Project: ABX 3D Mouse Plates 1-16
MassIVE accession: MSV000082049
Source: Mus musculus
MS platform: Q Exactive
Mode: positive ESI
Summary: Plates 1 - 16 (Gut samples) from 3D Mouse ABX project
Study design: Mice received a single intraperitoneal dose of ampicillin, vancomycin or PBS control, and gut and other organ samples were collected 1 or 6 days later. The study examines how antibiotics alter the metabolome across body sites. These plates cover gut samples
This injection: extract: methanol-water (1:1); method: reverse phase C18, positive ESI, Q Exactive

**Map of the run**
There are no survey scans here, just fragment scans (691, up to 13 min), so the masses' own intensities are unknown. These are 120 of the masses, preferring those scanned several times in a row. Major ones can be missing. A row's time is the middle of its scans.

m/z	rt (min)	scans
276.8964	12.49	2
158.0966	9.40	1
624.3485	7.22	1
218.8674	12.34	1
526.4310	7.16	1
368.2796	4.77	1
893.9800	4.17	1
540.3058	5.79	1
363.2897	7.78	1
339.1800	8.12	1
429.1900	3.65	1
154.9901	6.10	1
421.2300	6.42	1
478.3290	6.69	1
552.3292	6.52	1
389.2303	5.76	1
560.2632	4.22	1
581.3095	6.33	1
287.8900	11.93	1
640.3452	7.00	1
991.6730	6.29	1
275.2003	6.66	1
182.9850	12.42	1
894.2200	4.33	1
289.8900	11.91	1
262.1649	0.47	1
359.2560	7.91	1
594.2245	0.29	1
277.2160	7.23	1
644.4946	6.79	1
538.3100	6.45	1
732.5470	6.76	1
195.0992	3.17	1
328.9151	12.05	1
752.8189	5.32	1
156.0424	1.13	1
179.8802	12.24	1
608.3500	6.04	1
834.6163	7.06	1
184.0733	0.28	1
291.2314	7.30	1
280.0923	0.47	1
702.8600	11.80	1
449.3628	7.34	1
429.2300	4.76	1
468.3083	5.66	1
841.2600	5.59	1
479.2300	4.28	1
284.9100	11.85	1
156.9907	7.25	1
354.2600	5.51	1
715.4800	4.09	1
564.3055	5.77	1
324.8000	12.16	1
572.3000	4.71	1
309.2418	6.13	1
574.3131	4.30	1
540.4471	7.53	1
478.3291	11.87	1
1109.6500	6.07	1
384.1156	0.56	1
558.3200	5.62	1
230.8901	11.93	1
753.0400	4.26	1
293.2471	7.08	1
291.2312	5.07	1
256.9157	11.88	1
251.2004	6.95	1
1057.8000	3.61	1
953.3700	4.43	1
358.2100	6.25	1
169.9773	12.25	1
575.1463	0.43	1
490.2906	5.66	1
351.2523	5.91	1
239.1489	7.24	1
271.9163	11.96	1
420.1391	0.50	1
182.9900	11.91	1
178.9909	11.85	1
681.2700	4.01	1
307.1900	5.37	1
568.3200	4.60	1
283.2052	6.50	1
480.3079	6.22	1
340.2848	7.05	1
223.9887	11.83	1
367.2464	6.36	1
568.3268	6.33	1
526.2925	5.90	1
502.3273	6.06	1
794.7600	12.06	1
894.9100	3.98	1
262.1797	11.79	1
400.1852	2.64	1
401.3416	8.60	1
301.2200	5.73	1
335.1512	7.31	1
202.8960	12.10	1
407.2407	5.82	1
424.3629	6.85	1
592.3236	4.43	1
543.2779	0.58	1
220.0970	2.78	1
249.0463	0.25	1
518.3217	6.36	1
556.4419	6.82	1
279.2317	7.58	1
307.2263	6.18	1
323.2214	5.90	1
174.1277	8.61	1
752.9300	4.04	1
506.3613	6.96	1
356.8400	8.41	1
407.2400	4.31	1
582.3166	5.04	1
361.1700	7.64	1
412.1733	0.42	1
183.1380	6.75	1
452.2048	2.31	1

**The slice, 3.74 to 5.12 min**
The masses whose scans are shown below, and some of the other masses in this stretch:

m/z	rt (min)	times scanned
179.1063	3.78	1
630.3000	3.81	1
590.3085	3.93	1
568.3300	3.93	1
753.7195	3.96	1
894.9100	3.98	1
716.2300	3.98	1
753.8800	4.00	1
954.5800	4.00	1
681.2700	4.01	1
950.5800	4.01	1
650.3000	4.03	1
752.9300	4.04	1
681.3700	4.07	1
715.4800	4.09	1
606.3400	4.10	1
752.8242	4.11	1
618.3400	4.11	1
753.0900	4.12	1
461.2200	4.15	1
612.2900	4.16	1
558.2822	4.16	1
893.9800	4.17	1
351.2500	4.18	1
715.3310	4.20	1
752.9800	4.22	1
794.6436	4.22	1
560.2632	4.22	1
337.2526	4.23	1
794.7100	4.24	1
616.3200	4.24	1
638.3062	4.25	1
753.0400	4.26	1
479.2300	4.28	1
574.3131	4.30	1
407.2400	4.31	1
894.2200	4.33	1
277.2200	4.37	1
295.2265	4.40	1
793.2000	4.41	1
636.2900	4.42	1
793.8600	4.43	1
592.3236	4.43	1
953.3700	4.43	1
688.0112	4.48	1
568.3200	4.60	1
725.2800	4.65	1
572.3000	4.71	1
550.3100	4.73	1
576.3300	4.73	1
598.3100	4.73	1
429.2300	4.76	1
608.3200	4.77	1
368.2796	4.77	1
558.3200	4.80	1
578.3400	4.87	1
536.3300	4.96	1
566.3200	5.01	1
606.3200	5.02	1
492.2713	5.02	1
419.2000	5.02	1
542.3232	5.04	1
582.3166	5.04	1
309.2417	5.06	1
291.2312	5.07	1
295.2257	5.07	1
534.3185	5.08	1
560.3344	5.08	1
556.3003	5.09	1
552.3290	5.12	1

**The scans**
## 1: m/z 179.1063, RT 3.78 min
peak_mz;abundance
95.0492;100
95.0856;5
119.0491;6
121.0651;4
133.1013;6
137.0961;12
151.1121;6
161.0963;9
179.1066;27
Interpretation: Ion formula C11H15O2+; adduct and structure open. Confidence 1.00.
Peaks: 95.0492 C6H7O+ (C5H8O lost); 95.0856 C7H11+ (C4H4O2 lost); 119.0491 C8H7O+ (C3H8O lost); 121.0651 C8H9O+ (C3H6O lost); 133.1013 C10H13+ (CH2O2 lost); 137.0961 C9H13O+ (C2H2O lost); 151.1121 C10H15O+ (CO lost); 161.0963 C11H13O+ (H2O lost); 179.1066 C11H15O2+ (precursor)

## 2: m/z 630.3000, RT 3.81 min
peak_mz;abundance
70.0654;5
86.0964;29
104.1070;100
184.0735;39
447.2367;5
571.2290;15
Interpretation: Mass differences fit C3H9N to 571.2290. Low-mass fragments fit 104.1070 C5H14NO+, 86.0964 C5H12N+. Formula candidates: C28H50NNaO11P+ 0.13.

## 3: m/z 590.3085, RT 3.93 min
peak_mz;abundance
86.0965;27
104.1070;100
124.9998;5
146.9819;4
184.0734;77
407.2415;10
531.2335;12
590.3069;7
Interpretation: Low-mass fragments fit 104.1070 C5H14NO+, 86.0965 C5H12N+. Formula candidates: C33H45NNaO7+ 0.36.

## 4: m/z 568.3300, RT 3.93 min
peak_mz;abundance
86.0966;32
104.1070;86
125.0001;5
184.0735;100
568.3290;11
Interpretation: Low-mass fragments fit 104.1070 C5H14NO+, 86.0966 C5H12N+. Formula candidates: C24H51NNaO12+ 0.25.

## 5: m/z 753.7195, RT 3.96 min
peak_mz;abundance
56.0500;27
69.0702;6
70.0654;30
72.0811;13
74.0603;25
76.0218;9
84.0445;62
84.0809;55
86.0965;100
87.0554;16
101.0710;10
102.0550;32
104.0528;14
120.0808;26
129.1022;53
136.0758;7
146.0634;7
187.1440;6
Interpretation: Low-mass fragments fit 136.0758 C8H10NO+, 129.1022 C6H13N2O+, 120.0808 C8H10N+, 102.0550 C4H8NO2+, 101.0710 C4H9N2O+, 87.0554 C3H7N2O+, 86.0965 C5H12N+, 84.0809 C5H10N+, 84.0445 C4H6NO+, 74.0603 C3H8NO+, 72.0811 C4H10N+, 70.0654 C4H8N+, 69.0702 C5H9+, 56.0500 C3H6N+. Formula candidates: C50H93N2O2+ 0.15.

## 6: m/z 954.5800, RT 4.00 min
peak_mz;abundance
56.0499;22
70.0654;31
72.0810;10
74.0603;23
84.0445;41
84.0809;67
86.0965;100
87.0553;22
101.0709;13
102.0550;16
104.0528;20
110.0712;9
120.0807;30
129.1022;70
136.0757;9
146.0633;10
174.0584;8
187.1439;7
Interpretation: Low-mass fragments fit 136.0757 C8H10NO+, 120.0807 C8H10N+, 110.0712 C5H8N3+, 102.0550 C4H8NO2+, 101.0709 C4H9N2O+, 87.0553 C3H7N2O+, 86.0965 C5H12N+, 84.0809 C5H10N+, 84.0445 C4H6NO+, 74.0603 C3H8NO+, 72.0810 C4H10N+, 70.0654 C4H8N+, 56.0499 C3H6N+.

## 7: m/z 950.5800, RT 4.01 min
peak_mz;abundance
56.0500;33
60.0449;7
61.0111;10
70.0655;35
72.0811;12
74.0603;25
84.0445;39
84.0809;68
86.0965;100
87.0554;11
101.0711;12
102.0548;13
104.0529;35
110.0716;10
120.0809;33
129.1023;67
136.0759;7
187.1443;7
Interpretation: Low-mass fragments fit 136.0759 C8H10NO+, 129.1023 C6H13N2O+, 120.0809 C8H10N+, 102.0548 C4H8NO2+, 101.0711 C4H9N2O+, 87.0554 C3H7N2O+, 86.0965 C5H12N+, 84.0809 C5H10N+, 84.0445 C4H6NO+, 74.0603 C3H8NO+, 72.0811 C4H10N+, 70.0655 C4H8N+, 60.0449 C2H6NO+, 56.0500 C3H6N+.

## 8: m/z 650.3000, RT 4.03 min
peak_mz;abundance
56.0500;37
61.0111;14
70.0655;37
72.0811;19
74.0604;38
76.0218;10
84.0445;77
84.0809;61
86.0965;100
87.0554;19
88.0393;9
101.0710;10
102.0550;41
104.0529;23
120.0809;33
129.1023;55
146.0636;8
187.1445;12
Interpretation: Low-mass fragments fit 129.1023 C6H13N2O+, 120.0809 C8H10N+, 102.0550 C4H8NO2+, 101.0710 C4H9N2O+, 88.0393 C3H6NO2+, 87.0554 C3H7N2O+, 86.0965 C5H12N+, 84.0809 C5H10N+, 84.0445 C4H6NO+, 74.0604 C3H8NO+, 72.0811 C4H10N+, 70.0655 C4H8N+, 56.0500 C3H6N+.

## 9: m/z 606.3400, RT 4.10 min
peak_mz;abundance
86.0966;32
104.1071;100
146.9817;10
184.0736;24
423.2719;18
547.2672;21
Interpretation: Mass differences fit C3H9N to 547.2672. Low-mass fragments fit 104.1071 C5H14NO+, 86.0966 C5H12N+. Formula candidates: C34H49NNaO7+ 0.15.

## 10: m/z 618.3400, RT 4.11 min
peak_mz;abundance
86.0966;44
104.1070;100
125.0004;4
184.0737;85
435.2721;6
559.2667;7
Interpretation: Low-mass fragments fit 104.1070 C5H14NO+, 86.0966 C5H12N+. Formula candidates: C35H49NNaO7+ 0.11.

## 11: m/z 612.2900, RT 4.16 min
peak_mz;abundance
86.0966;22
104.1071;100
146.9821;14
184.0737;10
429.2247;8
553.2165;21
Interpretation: Best ion formula, uncertain: C28H48NNaO10P+. Confidence 0.66.
Peaks: 86.0966 C5H12N+; 104.1071 C5H14NO+; 146.9821 C2H5NaO4P+; 553.2165 C25H39NaO10P+ (C3H9N lost)

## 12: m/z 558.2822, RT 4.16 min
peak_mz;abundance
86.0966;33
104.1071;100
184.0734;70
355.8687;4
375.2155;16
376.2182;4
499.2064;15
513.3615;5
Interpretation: Low-mass fragments fit 104.1071 C5H14NO+, 86.0966 C5H12N+.

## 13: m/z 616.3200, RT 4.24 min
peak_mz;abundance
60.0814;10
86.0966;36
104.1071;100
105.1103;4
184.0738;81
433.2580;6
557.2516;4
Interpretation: A weak lead: LPC 22:6;O3, C30H50NO10P, [M+H]+. Confidence 0.65.
Peaks: 60.0814 C3H10N+; 86.0966 C5H12N+; 104.1071 C5H14NO+; 184.0738 C5H15NO4P+; 557.2516 C27H42O10P+ (C3H9N lost)

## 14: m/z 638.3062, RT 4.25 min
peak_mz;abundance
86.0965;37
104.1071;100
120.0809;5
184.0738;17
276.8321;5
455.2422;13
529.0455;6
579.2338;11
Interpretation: A weak lead: LPC 22:6;O3, C30H50NO10P, [M+Na]+. Another ion of the same compound would help confirm this. Confidence 0.63.
Peaks: 86.0965 C5H12N+; 104.1071 C5H14NO+; 120.0809 C8H10N+; 579.2338 C27H41NaO10P+ (C3H9N lost)

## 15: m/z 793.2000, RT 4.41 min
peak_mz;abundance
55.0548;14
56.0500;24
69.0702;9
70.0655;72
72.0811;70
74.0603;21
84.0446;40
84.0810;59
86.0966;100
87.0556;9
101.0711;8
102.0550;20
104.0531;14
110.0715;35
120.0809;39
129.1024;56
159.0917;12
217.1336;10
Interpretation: Low-mass fragments fit 159.0917 C10H11N2+, 129.1024 C6H13N2O+, 120.0809 C8H10N+, 102.0550 C4H8NO2+, 101.0711 C4H9N2O+, 87.0556 C3H7N2O+, 86.0966 C5H12N+, 84.0810 C5H10N+, 84.0446 C4H6NO+, 74.0603 C3H8NO+, 72.0811 C4H10N+, 70.0655 C4H8N+, 69.0702 C5H9+, 56.0500 C3H6N+, 55.0548 C4H7+.

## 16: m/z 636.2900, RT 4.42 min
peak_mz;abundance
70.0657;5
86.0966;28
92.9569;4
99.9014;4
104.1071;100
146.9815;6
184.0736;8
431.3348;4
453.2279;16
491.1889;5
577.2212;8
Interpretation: Best ion formula, uncertain: C30H48NNaO10P+. Another ion of the same compound would help confirm this. Confidence 0.71.
Peaks: 70.0657 C4H8N+; 86.0966 C5H12N+; 104.1071 C5H14NO+; 146.9815 C2H5NaO4P+; 453.2279 C27H33O6+

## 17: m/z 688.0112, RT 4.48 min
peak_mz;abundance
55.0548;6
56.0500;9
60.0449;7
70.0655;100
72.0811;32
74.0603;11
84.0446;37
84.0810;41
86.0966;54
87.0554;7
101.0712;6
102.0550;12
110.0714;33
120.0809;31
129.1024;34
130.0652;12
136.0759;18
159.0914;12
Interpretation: Low-mass fragments fit 159.0914 C10H11N2+, 136.0759 C8H10NO+, 130.0652 C9H8N+, 129.1024 C6H13N2O+, 120.0809 C8H10N+, 110.0714 C5H8N3+, 102.0550 C4H8NO2+, 101.0712 C4H9N2O+, 87.0554 C3H7N2O+, 86.0966 C5H12N+, 84.0810 C5H10N+, 84.0446 C4H6NO+, 74.0603 C3H8NO+, 72.0811 C4H10N+, 70.0655 C4H8N+, 60.0449 C2H6NO+, 56.0500 C3H6N+, 55.0548 C4H7+.

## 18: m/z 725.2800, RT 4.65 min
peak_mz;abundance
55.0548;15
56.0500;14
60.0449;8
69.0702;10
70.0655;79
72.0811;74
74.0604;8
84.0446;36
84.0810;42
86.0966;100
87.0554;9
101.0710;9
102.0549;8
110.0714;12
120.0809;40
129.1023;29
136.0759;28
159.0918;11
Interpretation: Low-mass fragments fit 159.0918 C10H11N2+, 136.0759 C8H10NO+, 129.1023 C6H13N2O+, 120.0809 C8H10N+, 110.0714 C5H8N3+, 102.0549 C4H8NO2+, 101.0710 C4H9N2O+, 87.0554 C3H7N2O+, 86.0966 C5H12N+, 84.0810 C5H10N+, 84.0446 C4H6NO+, 74.0604 C3H8NO+, 72.0811 C4H10N+, 70.0655 C4H8N+, 69.0702 C5H9+, 60.0449 C2H6NO+, 56.0500 C3H6N+, 55.0548 C4H7+. Formula candidates: C26H49N2O21+ 0.10.

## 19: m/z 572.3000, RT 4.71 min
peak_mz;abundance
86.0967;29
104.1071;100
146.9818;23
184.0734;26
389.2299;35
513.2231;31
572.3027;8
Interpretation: Low-mass fragments fit 104.1071 C5H14NO+, 86.0967 C5H12N+.

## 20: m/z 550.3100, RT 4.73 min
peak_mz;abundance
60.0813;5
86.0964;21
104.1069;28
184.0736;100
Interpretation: Ion formula C26H49NO9P+; adduct and structure open. Confidence 0.93. Likely class: Glycerophospholipids.
Peaks: 60.0813 C3H10N+; 86.0964 C5H12N+; 104.1069 C5H14NO+; 184.0736 C5H15NO4P+

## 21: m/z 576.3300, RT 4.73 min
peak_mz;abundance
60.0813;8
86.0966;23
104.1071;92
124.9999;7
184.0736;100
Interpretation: C28H51NO9P+; most likely C28H50NO9P as [M+H]+. No structure assigned. Confidence 0.98. Likely class: Glycerophospholipids.
Peaks: 60.0813 C3H10N+; 86.0966 C5H12N+; 104.1071 C5H14NO+; 124.9999 C2H6O4P+; 184.0736 C5H15NO4P+

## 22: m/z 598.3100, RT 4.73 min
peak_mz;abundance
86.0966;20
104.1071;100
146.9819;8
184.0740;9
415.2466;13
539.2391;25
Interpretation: Comes out with scan 21, and the two masses fit one molecule, C28H50NO9P, as [M+H]+ there and [M+Na]+ here. So this ion is probably C28H50NNaO9P+.
Peaks: 86.0966 C5H12N+; 104.1071 C5H14NO+; 146.9819 C2H5NaO4P+; 539.2391 C25H41NaO9P+ (C3H9N lost)

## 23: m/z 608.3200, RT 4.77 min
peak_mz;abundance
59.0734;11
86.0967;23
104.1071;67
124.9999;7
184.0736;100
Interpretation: Low-mass fragments fit 104.1071 C5H14NO+, 86.0967 C5H12N+.

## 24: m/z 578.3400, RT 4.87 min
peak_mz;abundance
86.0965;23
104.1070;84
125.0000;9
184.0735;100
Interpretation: Low-mass fragments fit 104.1070 C5H14NO+, 86.0965 C5H12N+.

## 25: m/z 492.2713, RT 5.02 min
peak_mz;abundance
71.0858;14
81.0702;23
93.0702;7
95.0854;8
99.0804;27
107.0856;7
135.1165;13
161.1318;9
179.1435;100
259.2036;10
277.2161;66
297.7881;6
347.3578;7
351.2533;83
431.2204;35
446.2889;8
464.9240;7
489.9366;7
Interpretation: Best ion formula, uncertain: C23H43NO8P+. Confidence 0.69.
Peaks: 71.0858 C5H11+; 81.0702 C6H9+; 93.0702 C7H9+; 95.0854 C7H11+; 99.0804 C6H11O+; 107.0856 C8H11+; 135.1165 C10H15+; 161.1318 C12H17+; 179.1435 C12H19O+; 277.2161 C18H29O2+; 351.2533 C21H35O4+ (C2H8NO4P lost); 431.2204 C21H36O7P+ (C2H7NO lost)

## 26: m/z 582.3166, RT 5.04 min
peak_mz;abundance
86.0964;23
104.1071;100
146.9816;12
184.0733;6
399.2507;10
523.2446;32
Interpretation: A weak lead: PC 20:3, C28H50NO8P, [M+Na]+. Confidence 0.58.
Peaks: 86.0964 C5H12N+; 104.1071 C5H14NO+; 146.9816 C2H5NaO4P+; 523.2446 C25H41NaO8P+ (C3H9N lost)

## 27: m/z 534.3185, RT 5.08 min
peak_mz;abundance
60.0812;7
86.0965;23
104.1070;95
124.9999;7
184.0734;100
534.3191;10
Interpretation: Likely the lipid PC 18:2 (C26H48NO8P, [M+H]+). Confidence 0.88.
Peaks: 60.0812 C3H10N+; 86.0965 C5H12N+; 104.1070 C5H14NO+; 124.9999 C2H6O4P+; 184.0734 C5H15NO4P+; 534.3191 C26H49NO8P+ (precursor)

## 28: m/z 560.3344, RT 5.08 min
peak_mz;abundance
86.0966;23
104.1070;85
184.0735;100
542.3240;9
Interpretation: Appears at about the same time as scan 26, and together they fit one molecule, C28H50NO8P, as [M+Na]+ there and [M+H]+ here. So this ion is probably C28H51NO8P+.
Peaks: 86.0966 C5H12N+; 104.1070 C5H14NO+; 184.0735 C5H15NO4P+; 542.3240 C28H49NO7P+ (H2O lost)

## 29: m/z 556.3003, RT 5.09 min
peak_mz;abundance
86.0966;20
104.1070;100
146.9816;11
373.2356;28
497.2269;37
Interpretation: Elutes with scan 27, and together they fit one molecule, C26H48NO8P, as [M+H]+ there and [M+Na]+ here. The ion is then C26H48NNaO8P+.
Candidates for C26H48NO8P [M+Na]+, with the chance of each: CCCCCc1oc(CCCCCCC(=O)OCC(O)COP(=O)([O-])OCC[N+](C)(C)C)c(C)c1C (in silico): 12%; CCCCCc1oc(CCCCCCC(=O)OC(CO)COP(=O)([O-])OCC[N+](C)(C)C)c(C)c1C (in silico): 5%; none of these: 83%
Peaks: 86.0966 C5H12N+; 104.1070 C5H14NO+; 146.9816 C2H5NaO4P+; 497.2269 C23H39NaO8P+ (C3H9N lost)

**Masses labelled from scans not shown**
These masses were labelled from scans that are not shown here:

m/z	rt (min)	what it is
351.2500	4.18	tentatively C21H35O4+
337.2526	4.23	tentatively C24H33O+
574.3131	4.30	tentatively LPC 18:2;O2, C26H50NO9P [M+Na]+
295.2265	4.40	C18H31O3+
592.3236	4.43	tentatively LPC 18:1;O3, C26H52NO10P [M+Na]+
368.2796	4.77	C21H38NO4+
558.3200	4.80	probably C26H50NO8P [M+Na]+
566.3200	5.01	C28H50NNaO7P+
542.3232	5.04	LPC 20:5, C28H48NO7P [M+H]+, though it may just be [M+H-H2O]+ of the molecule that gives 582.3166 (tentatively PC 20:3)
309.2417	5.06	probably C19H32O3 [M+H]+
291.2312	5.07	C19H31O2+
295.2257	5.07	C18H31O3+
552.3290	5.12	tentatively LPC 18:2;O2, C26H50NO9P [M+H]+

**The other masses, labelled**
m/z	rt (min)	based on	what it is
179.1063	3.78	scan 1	C11H15O2+
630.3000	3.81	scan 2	unknown
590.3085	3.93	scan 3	unknown
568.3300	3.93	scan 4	unknown
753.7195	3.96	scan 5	unknown
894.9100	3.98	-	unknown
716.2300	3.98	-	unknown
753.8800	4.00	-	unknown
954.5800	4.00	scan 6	unknown
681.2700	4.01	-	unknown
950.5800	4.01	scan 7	unknown
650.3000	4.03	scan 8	unknown
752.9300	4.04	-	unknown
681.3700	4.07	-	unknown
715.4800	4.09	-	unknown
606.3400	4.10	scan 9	unknown
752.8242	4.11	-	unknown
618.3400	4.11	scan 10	unknown
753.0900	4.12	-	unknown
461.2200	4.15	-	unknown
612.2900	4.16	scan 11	tentatively C28H48NNaO10P+
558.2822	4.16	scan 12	unknown
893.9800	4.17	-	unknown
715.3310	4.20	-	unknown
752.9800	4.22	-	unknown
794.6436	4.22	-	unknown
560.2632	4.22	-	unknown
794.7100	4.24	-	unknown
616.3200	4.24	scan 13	tentatively LPC 22:6;O3, C30H50NO10P [M+H]+
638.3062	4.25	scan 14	tentatively LPC 22:6;O3, C30H50NO10P [M+Na]+
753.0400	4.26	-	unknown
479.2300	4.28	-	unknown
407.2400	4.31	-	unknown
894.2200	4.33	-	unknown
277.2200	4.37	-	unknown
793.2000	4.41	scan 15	unknown
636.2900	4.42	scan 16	tentatively C30H48NNaO10P+
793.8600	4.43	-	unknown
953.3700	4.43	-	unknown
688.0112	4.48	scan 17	unknown
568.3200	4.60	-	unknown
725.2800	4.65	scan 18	unknown
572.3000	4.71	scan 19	unknown
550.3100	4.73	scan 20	C26H49NO9P+
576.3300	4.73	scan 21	probably C28H50NO9P [M+H]+
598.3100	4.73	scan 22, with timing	probably [M+Na]+ of the molecule that gives 576.3300 (C28H50NO9P)
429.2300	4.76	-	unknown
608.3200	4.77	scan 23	unknown
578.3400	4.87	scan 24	unknown
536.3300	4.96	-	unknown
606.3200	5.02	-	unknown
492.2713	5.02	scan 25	tentatively C23H43NO8P+
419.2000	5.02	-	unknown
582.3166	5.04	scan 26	tentatively PC 20:3, C28H50NO8P [M+Na]+
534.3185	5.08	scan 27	likely PC 18:2, C26H48NO8P [M+H]+
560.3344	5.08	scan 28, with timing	probably [M+H]+ of the molecule that gives 582.3166 (tentatively PC 20:3)
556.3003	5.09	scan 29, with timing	probably [M+Na]+ of the molecule that gives 534.3185 (likely PC 18:2)

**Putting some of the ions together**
- At 4.73 min, 2 masses probably come from one molecule, C28H50NO9P: 576.3300 [M+H]+ and 598.3100 [M+Na]+.
- At 5.04 min, 2 masses probably come from one molecule, tentatively PC 20:3 (C28H50NO8P): 582.3166 [M+Na]+ and 560.3344 [M+H]+.
- At 5.08 min, 2 masses probably come from one molecule, likely PC 18:2 (C26H48NO8P): 534.3185 [M+H]+ and 556.3003 [M+Na]+.